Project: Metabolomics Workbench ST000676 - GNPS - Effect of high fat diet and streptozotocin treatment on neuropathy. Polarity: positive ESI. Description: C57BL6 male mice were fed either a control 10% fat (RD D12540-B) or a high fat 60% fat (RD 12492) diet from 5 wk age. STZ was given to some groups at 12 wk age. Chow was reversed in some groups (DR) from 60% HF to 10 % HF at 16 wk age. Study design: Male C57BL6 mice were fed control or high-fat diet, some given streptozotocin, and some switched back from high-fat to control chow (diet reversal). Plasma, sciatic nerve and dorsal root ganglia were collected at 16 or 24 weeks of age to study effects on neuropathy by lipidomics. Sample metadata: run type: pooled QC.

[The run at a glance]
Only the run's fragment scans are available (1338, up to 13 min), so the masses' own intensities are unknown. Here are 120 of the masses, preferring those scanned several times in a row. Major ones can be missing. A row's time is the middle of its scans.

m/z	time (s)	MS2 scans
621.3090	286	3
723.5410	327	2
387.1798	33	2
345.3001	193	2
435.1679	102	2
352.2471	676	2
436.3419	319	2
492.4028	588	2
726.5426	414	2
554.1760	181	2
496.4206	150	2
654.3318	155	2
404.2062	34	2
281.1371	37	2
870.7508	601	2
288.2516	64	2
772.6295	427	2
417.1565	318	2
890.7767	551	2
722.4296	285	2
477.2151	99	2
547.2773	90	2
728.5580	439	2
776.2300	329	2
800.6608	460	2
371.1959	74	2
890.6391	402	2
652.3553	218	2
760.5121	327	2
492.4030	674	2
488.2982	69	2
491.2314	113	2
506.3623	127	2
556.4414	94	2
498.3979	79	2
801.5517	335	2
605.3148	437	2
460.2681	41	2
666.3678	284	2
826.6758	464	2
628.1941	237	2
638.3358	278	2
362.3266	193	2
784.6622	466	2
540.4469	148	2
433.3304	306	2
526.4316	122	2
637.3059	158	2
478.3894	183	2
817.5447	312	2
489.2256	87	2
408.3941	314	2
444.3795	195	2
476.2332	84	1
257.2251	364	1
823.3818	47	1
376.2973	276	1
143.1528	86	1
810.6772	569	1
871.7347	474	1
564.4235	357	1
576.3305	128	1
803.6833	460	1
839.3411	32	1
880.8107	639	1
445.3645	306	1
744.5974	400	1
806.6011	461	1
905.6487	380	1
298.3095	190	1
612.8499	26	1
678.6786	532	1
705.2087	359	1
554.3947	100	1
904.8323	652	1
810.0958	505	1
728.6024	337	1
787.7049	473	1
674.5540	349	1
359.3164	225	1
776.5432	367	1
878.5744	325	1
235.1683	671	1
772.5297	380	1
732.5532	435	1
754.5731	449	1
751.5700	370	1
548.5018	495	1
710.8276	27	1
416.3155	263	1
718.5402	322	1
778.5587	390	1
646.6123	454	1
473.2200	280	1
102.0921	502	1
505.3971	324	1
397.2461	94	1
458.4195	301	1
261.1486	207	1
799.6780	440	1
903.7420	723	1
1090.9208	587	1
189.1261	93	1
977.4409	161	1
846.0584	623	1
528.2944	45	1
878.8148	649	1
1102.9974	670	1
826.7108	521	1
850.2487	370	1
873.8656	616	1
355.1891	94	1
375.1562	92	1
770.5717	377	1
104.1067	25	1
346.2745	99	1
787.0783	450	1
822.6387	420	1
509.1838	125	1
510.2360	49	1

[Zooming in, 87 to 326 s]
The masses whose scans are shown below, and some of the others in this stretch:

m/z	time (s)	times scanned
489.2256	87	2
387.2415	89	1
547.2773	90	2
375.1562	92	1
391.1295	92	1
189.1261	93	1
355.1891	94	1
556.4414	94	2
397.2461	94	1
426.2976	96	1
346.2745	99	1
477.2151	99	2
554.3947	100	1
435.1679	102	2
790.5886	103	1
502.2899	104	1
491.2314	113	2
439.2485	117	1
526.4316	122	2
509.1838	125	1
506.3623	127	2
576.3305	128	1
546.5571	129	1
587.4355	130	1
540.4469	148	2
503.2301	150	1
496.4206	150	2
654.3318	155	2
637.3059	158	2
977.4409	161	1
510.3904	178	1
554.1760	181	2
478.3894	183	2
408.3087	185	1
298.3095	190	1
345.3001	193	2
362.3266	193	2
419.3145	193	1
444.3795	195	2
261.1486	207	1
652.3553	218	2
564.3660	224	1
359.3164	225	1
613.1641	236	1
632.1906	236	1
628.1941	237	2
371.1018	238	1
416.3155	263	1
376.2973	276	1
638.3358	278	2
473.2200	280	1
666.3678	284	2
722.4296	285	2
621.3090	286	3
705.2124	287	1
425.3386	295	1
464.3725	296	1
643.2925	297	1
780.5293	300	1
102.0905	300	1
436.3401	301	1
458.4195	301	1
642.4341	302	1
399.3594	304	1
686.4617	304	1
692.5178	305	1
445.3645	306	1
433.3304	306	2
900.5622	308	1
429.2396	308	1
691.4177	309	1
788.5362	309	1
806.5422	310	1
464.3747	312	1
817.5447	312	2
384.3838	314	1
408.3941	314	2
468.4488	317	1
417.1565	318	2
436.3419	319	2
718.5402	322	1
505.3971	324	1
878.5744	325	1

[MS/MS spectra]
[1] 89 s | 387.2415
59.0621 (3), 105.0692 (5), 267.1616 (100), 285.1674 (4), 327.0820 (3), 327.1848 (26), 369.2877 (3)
Ranked ion formulas (unconfirmed): C26H31N2O+ 0.62; C18H35N4O3S+ 0.37. If right, neutral C26H30N2O, [M+H]+. Under C26H31N2O+: assigned ions: 327.1848 C23H23N2+, 105.0692 C8H9+.

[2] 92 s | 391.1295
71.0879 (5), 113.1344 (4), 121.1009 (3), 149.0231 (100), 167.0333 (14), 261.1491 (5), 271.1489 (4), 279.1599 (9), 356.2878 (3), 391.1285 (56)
Ranked ion formulas (unconfirmed): C20H24O6P+ 0.31.

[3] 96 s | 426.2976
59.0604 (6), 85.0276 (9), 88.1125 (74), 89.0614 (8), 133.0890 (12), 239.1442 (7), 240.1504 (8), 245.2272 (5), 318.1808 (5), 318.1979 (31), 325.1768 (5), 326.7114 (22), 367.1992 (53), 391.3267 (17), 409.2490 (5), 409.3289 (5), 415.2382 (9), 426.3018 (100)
Composition C27H40NO3+; not identified further. A better scan would help confirm this.

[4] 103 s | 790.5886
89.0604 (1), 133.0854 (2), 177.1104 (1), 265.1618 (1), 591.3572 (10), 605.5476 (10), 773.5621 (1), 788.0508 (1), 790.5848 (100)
Tentatively CCCCCCCCCCCCCOCCOCCOCCOCCOCCOCCOCCOCCOCCOCCOCCOCCOCCO or a related isomer (C39H80O14, [M+NH4]+). (p = 0.55).
Annotated peaks: 89.0604 C4H9O2+; 133.0854 C6H13O3+; 591.3572 C26H55O14+; 773.5621 C39H81O14+; 790.5848 C39H84NO14+ precursor

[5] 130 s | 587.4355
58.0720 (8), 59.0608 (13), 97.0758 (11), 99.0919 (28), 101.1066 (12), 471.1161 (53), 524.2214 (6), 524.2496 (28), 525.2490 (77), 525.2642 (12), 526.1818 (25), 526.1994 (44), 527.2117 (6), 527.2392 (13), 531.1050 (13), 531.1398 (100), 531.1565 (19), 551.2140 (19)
Low-mass fragments fit 101.1066 C5H13N2+, 99.0919 C5H11N2+, 97.0758 C5H9N2+, 59.0608 C2H7N2+.

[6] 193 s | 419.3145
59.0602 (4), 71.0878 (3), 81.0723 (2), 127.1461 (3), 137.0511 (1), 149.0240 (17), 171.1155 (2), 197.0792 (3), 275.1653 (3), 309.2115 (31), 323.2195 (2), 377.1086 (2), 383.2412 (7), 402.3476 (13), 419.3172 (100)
Tentative composition C26H43O4+.

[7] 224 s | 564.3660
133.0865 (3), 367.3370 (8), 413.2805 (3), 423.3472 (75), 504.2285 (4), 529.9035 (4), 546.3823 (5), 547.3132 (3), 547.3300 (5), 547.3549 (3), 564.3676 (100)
Tentative composition C28H55NO8P+. A better scan would help confirm this. (p = 0.78).
Annotated peaks: 367.3370 C27H43+; 423.3472 C26H47O4+; 564.3676 C28H55NO8P+ precursor

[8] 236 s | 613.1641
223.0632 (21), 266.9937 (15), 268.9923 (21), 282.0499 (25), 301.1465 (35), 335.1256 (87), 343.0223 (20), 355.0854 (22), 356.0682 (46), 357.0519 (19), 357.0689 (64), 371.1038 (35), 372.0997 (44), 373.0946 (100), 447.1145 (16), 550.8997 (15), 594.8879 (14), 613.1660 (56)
Ranked ion formulas (unconfirmed): C29H29N2O13+ 0.18.

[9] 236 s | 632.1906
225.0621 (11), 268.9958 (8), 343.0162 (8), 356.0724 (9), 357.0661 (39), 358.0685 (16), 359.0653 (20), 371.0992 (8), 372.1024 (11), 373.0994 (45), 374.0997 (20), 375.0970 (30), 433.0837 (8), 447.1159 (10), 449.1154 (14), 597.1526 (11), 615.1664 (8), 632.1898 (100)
Losses from the precursor: NH3 to 615.1664, H2O + NH3 to 597.1526.

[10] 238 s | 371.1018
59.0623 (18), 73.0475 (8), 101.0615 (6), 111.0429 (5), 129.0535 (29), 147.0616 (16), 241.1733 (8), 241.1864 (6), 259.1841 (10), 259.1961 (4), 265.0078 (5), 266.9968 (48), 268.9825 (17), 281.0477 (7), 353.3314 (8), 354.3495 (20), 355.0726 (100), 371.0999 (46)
Likely siloxane background ion. (p = 0.95)

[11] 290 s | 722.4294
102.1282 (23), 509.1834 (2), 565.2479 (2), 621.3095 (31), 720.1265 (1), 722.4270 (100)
Low-mass fragments fit 102.1282 C6H16N+. Ranked ion formulas (unconfirmed): C35H64NO14+ 0.21.

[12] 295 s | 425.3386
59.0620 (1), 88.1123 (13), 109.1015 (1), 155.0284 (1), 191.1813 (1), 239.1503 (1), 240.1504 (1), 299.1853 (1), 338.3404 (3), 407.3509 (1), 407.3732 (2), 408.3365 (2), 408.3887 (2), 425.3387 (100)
Low-mass fragments fit 109.1015 C8H13+, 88.1123 C5H14N+.

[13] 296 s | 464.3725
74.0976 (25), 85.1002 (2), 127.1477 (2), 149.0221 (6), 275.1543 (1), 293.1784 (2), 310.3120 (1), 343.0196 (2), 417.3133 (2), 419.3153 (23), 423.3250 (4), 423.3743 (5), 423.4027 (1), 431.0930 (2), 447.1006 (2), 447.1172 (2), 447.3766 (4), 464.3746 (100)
Tentative composition C28H50NO4+.

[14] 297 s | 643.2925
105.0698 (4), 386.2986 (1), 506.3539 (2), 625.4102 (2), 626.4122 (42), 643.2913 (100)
Composition C33H50NaO7P2+; not identified further. This ion alone may not settle the call.

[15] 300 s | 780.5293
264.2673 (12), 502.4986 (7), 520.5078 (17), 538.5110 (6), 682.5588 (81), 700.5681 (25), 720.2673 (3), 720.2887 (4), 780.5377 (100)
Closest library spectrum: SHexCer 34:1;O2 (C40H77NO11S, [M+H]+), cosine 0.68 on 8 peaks; too weak to name it.

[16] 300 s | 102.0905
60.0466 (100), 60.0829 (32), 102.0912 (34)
Tentative composition C5H12NO+.

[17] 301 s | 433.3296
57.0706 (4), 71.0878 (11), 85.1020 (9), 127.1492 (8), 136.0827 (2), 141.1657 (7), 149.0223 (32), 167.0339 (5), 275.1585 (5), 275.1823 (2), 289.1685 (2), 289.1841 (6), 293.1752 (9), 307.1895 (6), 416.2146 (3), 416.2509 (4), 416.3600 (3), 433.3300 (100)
C27H45O4+; most likely C27H44O4 as [M+H]+. No structure assigned. (p = 0.92). Class: Benzene and substituted derivatives. A better scan would help confirm this.
Chance of each structure for C27H44O4 [M+H]+: 2-O-decyl 1-O-nonyl benzene-1,2-dicarboxylate, CCCCCCCCCCOC(=O)c1ccccc1C(=O)OCCCCCCCCC 13%; something else 87%
Annotated peaks: 57.0706 C4H9+; 85.1020 C6H13+; 149.0223 C8H5O3+; 167.0339 C8H7O4+; 293.1752 C17H25O4+; 307.1895 C18H27O4+; 433.3300 C27H45O4+ precursor

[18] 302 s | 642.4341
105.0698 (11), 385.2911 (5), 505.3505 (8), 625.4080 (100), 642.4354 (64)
Tentative composition C38H60NO7+. (p = 0.51).
Chance of each structure for C38H56O7 [M+NH4]+: CCCCCCCCCCCCCCCC(=O)OCC(O)C1OC(c2ccc(C)cc2)OC2COC(c3ccc(C)cc3)OC21 (in silico) 10%; something else 90%
Annotated peaks: 105.0698 C8H9+; 505.3505 C30H49O6+; 625.4080 C38H57O7+; 642.4354 C38H60NO7+ precursor

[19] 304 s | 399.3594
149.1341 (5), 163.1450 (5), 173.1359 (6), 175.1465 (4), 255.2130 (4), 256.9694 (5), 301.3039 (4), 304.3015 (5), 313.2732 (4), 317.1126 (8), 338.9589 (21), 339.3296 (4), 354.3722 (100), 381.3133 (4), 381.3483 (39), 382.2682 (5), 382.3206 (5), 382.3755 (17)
Tentative composition C28H47O+. A better scan would help confirm this.

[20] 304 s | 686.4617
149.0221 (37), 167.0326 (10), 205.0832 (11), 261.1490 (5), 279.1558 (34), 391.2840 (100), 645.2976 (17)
Tentative composition C40H64NO8+. This ion alone may not settle the call. (p = 0.83).
Annotated peaks: 149.0221 C8H5O3+; 167.0326 C8H7O4+; 261.1490 C16H21O3+; 391.2840 C24H39O4+

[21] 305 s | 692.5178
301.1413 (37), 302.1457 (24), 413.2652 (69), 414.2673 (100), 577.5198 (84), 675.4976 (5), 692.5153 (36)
Tentative composition C37H75NO8P+. (p = 0.82). Class: Glycerophospholipids.
Annotated peaks: 413.2652 C19H42O7P+; 675.4976 C37H72O8P+; 692.5153 C37H75NO8P+ precursor

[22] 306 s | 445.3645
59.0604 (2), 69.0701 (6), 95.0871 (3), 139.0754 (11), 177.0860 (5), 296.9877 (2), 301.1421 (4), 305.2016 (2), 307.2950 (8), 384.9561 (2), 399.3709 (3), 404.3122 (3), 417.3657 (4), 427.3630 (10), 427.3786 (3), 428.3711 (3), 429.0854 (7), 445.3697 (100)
Composition C29H49O3+; not identified further. A better scan would help confirm this.

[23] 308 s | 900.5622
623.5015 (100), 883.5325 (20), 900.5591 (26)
C47H83NO13P+; most likely C47H79O13P as [M+NH4]+. No structure assigned. (p = 0.90). Class: Glycerophospholipids.
Annotated peaks: 883.5325 C47H80O13P+; 900.5591 C47H83NO13P+ precursor

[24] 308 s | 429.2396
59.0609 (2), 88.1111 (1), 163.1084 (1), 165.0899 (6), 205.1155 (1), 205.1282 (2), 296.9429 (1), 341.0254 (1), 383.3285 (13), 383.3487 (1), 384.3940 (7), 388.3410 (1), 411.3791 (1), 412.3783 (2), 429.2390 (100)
Tentative composition C24H38KO4+. This ion alone may not settle the call.

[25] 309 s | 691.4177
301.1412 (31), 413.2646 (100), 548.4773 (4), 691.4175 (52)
Tentative composition C40H60NaO8+. (p = 0.74).
Annotated peaks: 413.2646 C24H38NaO4+; 691.4175 C40H60NaO8+ precursor

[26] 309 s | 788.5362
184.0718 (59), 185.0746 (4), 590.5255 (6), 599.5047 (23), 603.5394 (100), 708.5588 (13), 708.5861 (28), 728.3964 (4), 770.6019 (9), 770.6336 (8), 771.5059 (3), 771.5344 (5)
Tentative composition C42H79NO10P+. A better scan would help confirm this. (p = 0.64).
Annotated peaks: 184.0718 C5H15NO4P+; 599.5047 C39H67O4+

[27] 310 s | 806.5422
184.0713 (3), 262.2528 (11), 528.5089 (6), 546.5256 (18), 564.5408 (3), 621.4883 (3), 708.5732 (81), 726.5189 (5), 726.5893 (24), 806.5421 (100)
A weak lead: SHexCer 36:2;O2, C42H79NO11S, [M+H]+. (p = 0.53).
Annotated peaks: 262.2528 C18H32N+; 546.5256 C36H68NO2+; 708.5732 C42H78NO7+; 726.5189 C37H76NO10S+; 726.5893 C42H80NO8+; 806.5421 C42H80NO11S+ precursor

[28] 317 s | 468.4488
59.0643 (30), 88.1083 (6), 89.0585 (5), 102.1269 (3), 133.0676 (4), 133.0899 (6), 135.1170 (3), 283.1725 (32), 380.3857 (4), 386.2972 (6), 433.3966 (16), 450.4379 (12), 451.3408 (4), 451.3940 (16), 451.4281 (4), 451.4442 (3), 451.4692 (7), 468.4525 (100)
Losses from the precursor: H2O to 450.4379. Low-mass fragments fit 135.1170 C10H15+, 102.1269 C6H16N+, 89.0585 C4H9O2+.

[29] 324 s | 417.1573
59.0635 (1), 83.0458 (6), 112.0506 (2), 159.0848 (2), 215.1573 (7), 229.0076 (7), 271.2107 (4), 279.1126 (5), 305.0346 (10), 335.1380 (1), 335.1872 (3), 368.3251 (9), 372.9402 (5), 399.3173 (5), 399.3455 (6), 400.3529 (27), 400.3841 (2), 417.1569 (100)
Composition C19H31O6P2+; not identified further. A better scan would help confirm this.

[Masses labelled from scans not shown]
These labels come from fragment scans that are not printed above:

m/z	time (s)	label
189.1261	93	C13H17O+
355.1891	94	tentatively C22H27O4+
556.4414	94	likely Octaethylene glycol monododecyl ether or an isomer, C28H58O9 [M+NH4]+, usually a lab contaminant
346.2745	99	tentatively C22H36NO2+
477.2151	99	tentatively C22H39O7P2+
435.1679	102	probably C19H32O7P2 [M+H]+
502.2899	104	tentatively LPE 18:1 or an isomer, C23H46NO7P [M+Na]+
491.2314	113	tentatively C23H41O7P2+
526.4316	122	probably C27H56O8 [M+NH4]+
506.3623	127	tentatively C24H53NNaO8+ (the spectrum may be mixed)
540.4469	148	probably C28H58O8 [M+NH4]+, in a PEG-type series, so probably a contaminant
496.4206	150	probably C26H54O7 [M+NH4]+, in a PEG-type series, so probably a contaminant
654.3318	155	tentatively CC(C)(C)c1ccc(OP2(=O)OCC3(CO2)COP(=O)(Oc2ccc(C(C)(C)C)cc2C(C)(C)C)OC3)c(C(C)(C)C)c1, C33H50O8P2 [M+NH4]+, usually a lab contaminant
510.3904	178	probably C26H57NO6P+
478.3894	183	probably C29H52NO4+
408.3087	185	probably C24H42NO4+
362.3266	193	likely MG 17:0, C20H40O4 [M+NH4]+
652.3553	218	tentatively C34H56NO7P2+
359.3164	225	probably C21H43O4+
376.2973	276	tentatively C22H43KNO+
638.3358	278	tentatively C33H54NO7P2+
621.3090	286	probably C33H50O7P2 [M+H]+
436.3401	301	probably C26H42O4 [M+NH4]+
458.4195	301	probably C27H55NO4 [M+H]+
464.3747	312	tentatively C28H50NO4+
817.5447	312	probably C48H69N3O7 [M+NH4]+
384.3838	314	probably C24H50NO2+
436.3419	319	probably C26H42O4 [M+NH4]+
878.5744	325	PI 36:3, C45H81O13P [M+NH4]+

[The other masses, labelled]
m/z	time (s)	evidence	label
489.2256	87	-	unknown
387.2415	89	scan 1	unknown
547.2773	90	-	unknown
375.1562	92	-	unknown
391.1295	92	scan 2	unknown
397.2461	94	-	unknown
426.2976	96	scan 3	probably C27H40NO3+
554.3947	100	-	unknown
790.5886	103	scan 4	tentatively CCCCCCCCCCCCCOCCOCCOCCOCCOCCOCCOCCOCCOCCOCCOCCOCCOCCO or an isomer, C39H80O14 [M+NH4]+, usually a lab contaminant
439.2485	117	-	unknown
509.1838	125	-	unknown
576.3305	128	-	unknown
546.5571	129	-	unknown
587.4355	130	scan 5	unknown
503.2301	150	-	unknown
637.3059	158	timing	probably [M+H]+ of the molecule that gives 654.3318 (C33H50O8P2), usually a lab contaminant
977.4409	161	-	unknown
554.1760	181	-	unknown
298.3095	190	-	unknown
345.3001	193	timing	probably [M+H]+ of the molecule that gives 362.3266 (likely MG 17:0)
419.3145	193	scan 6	tentatively C26H43O4+
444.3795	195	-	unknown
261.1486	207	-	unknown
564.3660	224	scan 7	tentatively C28H55NO8P+
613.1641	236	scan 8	unknown
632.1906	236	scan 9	unknown
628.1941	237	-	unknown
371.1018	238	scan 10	probably a siloxane background ion
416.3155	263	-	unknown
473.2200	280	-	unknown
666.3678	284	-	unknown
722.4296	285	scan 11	unknown
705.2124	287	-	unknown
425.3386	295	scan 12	unknown
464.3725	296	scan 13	tentatively C28H50NO4+
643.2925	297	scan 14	probably C33H50NaO7P2+
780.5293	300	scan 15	unknown
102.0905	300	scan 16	tentatively C5H12NO+
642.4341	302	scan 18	tentatively C38H60NO7+
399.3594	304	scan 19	tentatively C28H47O+
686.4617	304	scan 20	tentatively C40H64NO8+
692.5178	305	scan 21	tentatively C37H75NO8P+
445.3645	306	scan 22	probably C29H49O3+
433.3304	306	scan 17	probably C27H44O4 [M+H]+
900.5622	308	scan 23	probably C47H79O13P [M+NH4]+
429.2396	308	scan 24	tentatively C24H38KO4+
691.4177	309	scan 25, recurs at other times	tentatively C40H60NaO8+ (perhaps background, or a peak's tail)
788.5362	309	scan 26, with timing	tentatively C42H79NO10P+, though it may just be [M+H-H2O]+ of the molecule that gives 806.5422 (tentatively SHexCer 36:2;O2)
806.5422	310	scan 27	tentatively SHexCer 36:2;O2, C42H79NO11S [M+H]+
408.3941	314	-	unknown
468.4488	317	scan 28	unknown
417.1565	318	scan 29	probably C19H31O6P2+
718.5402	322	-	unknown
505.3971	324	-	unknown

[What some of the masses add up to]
- At 155 s, 2 masses probably come from one molecule, tentatively CC(C)(C)c1ccc(OP2(=O)OCC3(CO2)COP(=O)(Oc2ccc(C(C)(C)C)cc2C(C)(C)C)OC3)c(C(C)(C)C)c1 (C33H50O8P2), usually a lab contaminant: 654.3318 [M+NH4]+ and 637.3059 [M+H]+.
- At 193 s, 2 masses probably come from one molecule, likely MG 17:0 (C20H40O4): 362.3266 [M+NH4]+ and 345.3001 [M+H]+.